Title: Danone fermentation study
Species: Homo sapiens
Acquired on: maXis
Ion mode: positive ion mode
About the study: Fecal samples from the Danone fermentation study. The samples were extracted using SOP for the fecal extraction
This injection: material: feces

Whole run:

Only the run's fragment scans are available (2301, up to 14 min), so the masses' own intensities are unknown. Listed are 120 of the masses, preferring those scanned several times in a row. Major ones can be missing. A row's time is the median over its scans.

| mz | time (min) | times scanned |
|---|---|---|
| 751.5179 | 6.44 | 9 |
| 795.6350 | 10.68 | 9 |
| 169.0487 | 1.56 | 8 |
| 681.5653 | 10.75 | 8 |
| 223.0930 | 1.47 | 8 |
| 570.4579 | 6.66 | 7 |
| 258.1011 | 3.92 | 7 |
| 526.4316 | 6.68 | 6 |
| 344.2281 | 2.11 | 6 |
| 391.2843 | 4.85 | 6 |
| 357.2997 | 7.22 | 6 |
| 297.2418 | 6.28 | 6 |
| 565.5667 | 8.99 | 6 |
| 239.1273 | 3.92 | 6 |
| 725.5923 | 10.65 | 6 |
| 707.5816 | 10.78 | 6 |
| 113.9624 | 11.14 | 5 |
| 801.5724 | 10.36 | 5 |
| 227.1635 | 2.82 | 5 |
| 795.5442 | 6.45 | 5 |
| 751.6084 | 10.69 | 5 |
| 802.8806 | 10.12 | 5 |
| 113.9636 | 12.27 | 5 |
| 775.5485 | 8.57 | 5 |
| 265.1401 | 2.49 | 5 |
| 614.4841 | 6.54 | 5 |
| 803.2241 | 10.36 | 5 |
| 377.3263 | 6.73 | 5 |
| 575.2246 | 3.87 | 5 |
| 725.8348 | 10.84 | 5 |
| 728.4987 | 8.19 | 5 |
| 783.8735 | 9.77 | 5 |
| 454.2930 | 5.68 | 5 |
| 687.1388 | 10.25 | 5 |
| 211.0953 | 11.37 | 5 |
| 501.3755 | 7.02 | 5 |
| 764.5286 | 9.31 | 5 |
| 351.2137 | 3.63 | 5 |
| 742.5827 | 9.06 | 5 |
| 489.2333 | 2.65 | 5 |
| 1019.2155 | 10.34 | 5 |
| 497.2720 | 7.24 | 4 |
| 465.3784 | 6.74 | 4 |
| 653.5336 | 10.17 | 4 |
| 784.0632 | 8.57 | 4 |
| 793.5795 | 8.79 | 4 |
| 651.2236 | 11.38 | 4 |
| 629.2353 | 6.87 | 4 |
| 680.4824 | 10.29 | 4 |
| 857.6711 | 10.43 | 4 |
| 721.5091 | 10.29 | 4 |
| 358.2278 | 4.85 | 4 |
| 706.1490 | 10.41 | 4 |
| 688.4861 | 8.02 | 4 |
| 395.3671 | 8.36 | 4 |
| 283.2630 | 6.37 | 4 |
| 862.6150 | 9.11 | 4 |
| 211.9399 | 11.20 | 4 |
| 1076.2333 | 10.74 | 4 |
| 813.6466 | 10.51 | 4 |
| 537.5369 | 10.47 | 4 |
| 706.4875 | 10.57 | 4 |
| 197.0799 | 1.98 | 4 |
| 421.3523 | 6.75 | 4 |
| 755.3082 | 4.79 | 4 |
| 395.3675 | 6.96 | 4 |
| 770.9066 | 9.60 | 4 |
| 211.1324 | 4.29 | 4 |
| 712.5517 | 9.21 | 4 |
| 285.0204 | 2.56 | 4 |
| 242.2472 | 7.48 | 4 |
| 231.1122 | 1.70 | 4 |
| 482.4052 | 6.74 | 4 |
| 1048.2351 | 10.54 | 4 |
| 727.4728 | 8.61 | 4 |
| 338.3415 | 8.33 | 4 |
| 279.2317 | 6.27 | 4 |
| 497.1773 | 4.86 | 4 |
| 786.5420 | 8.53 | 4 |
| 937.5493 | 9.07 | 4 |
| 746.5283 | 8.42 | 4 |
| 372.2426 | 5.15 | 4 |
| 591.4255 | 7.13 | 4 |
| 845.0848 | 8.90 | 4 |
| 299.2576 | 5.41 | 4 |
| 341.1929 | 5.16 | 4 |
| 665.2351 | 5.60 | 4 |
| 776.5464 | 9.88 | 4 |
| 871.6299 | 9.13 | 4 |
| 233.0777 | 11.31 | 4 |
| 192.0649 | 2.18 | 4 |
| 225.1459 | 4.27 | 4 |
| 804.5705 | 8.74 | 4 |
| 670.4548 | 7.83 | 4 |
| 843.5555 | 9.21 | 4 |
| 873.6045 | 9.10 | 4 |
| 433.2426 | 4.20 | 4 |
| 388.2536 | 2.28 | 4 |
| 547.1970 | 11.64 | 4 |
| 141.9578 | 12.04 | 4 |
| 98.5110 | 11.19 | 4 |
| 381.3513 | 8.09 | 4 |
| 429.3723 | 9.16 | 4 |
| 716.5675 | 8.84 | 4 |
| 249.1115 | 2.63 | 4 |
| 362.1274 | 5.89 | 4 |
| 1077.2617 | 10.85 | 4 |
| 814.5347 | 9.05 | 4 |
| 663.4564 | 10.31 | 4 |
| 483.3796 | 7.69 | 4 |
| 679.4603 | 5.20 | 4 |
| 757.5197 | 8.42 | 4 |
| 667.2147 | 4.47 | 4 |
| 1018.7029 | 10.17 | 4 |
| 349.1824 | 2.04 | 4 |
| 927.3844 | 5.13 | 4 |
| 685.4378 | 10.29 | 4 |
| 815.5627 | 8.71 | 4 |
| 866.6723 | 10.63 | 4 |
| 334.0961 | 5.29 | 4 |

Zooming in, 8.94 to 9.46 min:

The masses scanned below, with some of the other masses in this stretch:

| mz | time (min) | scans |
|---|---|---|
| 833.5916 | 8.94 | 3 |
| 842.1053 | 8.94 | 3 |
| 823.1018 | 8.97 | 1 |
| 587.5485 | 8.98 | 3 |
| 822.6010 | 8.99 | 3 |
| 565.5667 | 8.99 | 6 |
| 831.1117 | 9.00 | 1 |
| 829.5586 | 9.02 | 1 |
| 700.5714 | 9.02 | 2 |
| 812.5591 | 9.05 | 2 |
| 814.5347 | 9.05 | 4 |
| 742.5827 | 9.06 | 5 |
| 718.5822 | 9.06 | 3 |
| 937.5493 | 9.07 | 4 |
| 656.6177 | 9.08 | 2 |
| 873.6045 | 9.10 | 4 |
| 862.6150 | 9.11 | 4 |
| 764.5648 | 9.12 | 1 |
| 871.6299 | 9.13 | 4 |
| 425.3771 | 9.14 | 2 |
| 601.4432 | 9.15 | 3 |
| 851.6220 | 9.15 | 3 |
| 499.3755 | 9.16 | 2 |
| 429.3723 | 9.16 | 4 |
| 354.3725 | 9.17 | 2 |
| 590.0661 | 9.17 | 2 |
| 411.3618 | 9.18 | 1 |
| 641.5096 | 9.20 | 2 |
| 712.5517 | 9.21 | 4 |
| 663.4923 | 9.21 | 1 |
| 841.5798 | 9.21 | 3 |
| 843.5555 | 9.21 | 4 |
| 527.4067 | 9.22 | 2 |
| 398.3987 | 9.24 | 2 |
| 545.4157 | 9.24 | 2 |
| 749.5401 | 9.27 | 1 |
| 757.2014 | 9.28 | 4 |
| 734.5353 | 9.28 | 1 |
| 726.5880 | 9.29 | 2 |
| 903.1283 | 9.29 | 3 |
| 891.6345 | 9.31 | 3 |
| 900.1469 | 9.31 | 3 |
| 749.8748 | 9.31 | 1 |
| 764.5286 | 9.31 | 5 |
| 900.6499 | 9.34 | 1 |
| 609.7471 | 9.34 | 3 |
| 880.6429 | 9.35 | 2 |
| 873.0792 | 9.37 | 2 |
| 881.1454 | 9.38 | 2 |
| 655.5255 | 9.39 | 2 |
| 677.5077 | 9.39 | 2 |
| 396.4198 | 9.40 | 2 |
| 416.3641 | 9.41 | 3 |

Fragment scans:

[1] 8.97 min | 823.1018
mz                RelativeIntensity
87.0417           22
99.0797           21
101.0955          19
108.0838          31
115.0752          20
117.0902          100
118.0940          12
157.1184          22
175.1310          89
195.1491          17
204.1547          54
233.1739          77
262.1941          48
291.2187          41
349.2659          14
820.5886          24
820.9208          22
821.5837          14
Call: Low-mass fragments fit 115.0752 C6H11O2+. Formula: undetermined. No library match.

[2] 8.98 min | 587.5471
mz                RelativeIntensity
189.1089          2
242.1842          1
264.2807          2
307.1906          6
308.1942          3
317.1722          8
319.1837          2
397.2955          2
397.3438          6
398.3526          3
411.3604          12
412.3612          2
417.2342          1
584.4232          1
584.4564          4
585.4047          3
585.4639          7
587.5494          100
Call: Tentative composition C36H72N2NaO2+. This ion alone may not settle the call.

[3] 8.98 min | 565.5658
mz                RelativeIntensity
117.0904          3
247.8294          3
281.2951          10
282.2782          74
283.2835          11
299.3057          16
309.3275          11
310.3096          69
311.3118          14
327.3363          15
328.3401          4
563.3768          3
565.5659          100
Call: [M+H]+ of C36H72N2O2; probably N-[2-(hexadecanoylamino)ethyl]octadecanamide, CCCCCCCCCCCCCCCCCC(=O)NCCNC(=O)CCCCCCCCCCCCCCC or a near isomer.
Annotated peaks:
  117.0904: C6H13O2+
  281.2951: C18H37N2+
  282.2782: C18H36NO+
  299.3057: C18H39N2O+
  310.3096: C20H40NO+
  327.3363: C20H43N2O+
  565.5659: precursor

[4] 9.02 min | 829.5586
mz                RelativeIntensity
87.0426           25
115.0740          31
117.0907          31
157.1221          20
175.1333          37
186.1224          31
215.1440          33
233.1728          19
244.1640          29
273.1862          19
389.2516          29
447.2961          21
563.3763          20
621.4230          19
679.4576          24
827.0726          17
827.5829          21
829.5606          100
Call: Low-mass fragments fit 157.1221 C9H17O2+, 117.0907 C6H13O2+. Formula: undetermined. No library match.

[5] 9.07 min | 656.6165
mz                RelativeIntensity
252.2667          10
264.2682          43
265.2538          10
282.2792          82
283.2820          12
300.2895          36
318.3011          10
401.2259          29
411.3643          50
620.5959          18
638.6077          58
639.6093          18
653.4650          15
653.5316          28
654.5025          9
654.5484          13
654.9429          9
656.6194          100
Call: Likely the lipid Cer 40:0;O4 (C40H81NO5, [M+H]+).
Annotated peaks:
  252.2667: C17H34N+
  264.2682: C18H34N+
  282.2792: C18H36NO+
  300.2895: C18H38NO2+
  620.5959: C40H78NO3+
  638.6077: C40H80NO4+
  656.6194: precursor

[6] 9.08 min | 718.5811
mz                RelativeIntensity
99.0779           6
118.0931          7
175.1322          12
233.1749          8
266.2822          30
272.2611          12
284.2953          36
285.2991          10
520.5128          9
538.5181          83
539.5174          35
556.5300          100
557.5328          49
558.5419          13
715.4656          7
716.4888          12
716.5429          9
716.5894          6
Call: A weak lead: HexCer 34:0;O3, C40H79NO9, [M+H]+.
Annotated peaks:
  175.1322: C9H19O3+
  233.1749: C12H25O4+
  266.2822: C18H36N+
  538.5181: C34H68NO3+
  539.5174: C38H67O+
  556.5300: C34H70NO4+
  558.5419: C34H72NO4+

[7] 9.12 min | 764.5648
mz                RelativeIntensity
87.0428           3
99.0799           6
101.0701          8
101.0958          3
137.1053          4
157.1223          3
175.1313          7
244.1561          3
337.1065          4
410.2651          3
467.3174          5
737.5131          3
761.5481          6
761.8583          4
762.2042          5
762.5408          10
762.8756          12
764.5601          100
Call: Ion formula C42H79NNaO9+; adduct and structure open. This ion alone may not settle the call.

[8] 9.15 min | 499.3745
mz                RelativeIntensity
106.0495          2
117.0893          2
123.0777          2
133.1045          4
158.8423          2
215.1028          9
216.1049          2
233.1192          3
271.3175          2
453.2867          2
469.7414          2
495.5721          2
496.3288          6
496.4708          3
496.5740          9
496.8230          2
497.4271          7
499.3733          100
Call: Tentative composition C30H52NaO4+. This scan alone may not settle the call.

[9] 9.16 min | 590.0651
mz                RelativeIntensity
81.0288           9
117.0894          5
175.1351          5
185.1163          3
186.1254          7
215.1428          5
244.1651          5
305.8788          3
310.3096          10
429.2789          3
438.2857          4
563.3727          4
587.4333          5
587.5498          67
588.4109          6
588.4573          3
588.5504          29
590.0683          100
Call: Likely inorganic or metal-containing ion.

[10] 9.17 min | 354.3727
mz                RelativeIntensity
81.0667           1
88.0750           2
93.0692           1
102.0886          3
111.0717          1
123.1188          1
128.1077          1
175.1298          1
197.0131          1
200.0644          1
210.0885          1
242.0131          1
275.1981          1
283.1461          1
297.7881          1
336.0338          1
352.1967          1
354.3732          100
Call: Tentative composition C23H48NO+. This scan alone may not settle the call.

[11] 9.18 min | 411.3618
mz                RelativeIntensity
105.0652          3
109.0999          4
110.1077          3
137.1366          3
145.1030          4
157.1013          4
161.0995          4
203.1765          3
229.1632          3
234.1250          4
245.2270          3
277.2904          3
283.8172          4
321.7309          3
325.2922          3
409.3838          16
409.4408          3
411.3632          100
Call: Ion formula C29H47O+; adduct and structure open. This scan alone may not settle the call.

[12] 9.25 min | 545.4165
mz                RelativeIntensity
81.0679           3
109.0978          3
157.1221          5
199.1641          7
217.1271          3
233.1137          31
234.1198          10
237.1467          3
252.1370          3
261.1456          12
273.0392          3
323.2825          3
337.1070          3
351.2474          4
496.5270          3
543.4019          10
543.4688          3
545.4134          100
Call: Low-mass fragments fit 157.1221 C9H17O2+. Formula: undetermined. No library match.

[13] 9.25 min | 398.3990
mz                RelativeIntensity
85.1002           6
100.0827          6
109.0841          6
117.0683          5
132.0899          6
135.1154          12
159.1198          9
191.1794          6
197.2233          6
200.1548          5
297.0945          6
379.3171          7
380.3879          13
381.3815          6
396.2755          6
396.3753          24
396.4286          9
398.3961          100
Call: Tentative composition C25H52NO2+.

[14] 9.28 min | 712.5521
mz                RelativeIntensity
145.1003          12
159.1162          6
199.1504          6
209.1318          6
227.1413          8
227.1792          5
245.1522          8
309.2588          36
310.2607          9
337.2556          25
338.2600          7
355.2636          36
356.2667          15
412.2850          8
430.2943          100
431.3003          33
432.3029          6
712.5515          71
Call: Likely formula C44H73NO6 ([M+H]+, ion C44H74NO6+).

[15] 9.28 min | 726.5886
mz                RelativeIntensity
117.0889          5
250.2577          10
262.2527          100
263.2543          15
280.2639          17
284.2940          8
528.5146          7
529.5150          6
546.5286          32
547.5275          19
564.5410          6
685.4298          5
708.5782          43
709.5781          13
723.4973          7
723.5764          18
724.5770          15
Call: Ion formula C42H80NO8+; adduct and structure open. This scan alone may not settle the call.

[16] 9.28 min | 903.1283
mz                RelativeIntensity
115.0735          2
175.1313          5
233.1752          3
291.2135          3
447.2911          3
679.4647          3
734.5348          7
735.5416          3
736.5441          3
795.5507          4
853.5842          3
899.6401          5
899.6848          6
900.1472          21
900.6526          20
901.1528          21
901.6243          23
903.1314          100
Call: Formula: undetermined. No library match.

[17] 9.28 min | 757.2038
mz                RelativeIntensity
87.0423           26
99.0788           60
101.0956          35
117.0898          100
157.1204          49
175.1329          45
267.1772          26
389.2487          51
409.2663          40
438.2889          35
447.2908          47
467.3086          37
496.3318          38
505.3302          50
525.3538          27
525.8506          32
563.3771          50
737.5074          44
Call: Low-mass fragments fit 101.0956 C6H13O+. Formula: undetermined. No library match.

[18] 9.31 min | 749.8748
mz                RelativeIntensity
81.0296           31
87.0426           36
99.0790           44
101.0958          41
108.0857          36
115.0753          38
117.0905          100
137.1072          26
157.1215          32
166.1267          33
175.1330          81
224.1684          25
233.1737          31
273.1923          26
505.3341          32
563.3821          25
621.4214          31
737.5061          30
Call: Low-mass fragments fit 137.1072 C8H13N2+, 117.0905 C6H13O2+, 115.0753 C6H11O2+, 101.0958 C6H13O+. Formula: undetermined. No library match.

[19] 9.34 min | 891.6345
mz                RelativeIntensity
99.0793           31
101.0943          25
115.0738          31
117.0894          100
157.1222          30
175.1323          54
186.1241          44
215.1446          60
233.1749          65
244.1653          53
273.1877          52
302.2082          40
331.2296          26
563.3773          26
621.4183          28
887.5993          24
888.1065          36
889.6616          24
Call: Low-mass fragments fit 157.1222 C9H17O2+. Formula: undetermined. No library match.

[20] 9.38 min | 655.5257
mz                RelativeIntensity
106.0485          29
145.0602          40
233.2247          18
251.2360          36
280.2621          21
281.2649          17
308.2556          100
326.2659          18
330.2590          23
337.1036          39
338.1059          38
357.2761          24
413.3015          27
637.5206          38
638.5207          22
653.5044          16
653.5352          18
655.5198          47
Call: Ion formula C37H71N2O7+; adduct and structure open. This scan alone may not settle the call.

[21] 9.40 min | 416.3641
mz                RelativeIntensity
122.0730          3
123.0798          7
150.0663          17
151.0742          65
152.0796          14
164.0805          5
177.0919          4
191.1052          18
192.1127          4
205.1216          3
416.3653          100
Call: Low-mass fragments fit 123.0798 C8H11O+. Candidate ion formulas, none certain: C24H51NO2P+ 0.12. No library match.

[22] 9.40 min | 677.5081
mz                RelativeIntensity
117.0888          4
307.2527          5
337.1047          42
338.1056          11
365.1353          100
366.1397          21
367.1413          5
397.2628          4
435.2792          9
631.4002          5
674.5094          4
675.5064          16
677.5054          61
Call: Tentative composition C37H70N2NaO7+.

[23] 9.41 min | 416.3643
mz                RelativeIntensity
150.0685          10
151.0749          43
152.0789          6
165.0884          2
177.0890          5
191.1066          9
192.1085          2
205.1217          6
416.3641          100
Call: Candidate ion formulas, none certain: C24H51NO2P+ 0.16. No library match.

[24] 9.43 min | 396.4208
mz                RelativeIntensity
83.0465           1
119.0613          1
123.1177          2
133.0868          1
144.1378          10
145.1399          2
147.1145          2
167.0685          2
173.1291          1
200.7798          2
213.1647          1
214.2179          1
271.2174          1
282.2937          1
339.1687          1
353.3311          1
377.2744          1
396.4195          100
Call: Tentative composition C26H54NO+. This scan alone may not settle the call.

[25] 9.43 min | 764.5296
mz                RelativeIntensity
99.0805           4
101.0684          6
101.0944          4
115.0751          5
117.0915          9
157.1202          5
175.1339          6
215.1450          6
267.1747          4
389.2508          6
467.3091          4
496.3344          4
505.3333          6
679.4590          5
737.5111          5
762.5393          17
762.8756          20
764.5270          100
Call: Low-mass fragments fit 115.0751 C6H11O2+, 99.0805 C6H11O+. Formula: undetermined. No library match.

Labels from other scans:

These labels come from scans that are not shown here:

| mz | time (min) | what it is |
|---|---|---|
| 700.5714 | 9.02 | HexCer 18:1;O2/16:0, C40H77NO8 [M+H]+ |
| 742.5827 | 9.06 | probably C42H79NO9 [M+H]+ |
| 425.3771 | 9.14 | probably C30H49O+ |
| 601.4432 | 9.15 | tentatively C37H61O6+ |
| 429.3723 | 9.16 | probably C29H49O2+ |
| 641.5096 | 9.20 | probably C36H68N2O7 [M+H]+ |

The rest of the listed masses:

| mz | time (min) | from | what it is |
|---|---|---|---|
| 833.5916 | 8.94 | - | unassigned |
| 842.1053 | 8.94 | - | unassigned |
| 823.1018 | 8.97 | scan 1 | unassigned |
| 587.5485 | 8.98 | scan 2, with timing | probably [M+Na]+ of the molecule that gives 565.5667 (likely N-[2-(hexadecanoylamino)ethyl]octadecanamide or an isomer), usually a lab contaminant |
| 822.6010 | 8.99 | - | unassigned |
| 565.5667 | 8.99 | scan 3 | likely N-[2-(hexadecanoylamino)ethyl]octadecanamide or an isomer, C36H72N2O2 [M+H]+, usually a lab contaminant |
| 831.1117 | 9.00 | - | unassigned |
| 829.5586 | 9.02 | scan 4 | unassigned |
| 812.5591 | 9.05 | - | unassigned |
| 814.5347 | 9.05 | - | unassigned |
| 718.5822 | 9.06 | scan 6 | tentatively HexCer 34:0;O3, C40H79NO9 [M+H]+ |
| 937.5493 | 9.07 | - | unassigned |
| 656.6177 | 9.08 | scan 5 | likely Cer 40:0;O4, C40H81NO5 [M+H]+ |
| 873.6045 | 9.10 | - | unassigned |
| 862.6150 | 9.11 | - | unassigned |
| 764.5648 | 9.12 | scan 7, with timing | probably [M+Na]+ of the molecule that gives 742.5827 (C42H79NO9) |
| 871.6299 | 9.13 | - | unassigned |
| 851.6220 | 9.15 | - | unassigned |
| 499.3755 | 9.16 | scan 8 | tentatively C30H52NaO4+ |
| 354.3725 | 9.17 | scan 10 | tentatively C23H48NO+ |
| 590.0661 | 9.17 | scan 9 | probably an inorganic or metal-containing ion |
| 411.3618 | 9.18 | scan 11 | probably C29H47O+ |
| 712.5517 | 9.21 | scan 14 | probably C44H73NO6 [M+H]+ |
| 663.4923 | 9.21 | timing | probably [M+Na]+ of the molecule that gives 641.5096 (C36H68N2O7) |
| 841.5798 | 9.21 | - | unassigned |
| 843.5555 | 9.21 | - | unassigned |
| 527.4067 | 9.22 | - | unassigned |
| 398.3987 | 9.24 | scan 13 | tentatively C25H52NO2+ |
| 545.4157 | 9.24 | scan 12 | unassigned |
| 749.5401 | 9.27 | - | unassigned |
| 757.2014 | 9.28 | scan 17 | unassigned |
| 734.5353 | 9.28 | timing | probably [M+Na]+ of the molecule that gives 712.5517 (C44H73NO6) |
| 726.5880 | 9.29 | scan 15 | probably C42H80NO8+ |
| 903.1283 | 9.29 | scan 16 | unassigned |
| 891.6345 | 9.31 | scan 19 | unassigned |
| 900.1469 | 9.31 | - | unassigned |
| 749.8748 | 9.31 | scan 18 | unassigned |
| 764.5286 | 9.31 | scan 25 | unassigned |
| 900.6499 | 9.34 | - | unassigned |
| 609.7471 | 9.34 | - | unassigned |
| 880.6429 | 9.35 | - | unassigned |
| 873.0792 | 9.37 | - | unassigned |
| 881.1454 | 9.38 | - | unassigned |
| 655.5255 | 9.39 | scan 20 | probably C37H71N2O7+ |
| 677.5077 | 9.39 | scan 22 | tentatively C37H70N2NaO7+ |
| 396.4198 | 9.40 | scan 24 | tentatively C26H54NO+ |
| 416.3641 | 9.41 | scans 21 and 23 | unassigned |

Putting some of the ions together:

- At 8.99 min, 2 masses probably come from one molecule, likely N-[2-(hexadecanoylamino)ethyl]octadecanamide or an isomer (C36H72N2O2), usually a lab contaminant: 565.5667 [M+H]+ and 587.5485 [M+Na]+.
- At 9.06 min, 2 masses probably come from one molecule, C42H79NO9: 742.5827 [M+H]+ and 764.5648 [M+Na]+.
- At 9.20 min, 2 masses probably come from one molecule, C36H68N2O7: 641.5096 [M+H]+ and 663.4923 [M+Na]+.
- At 9.21 min, 2 masses probably come from one molecule, C44H73NO6: 712.5517 [M+H]+ and 734.5353 [M+Na]+.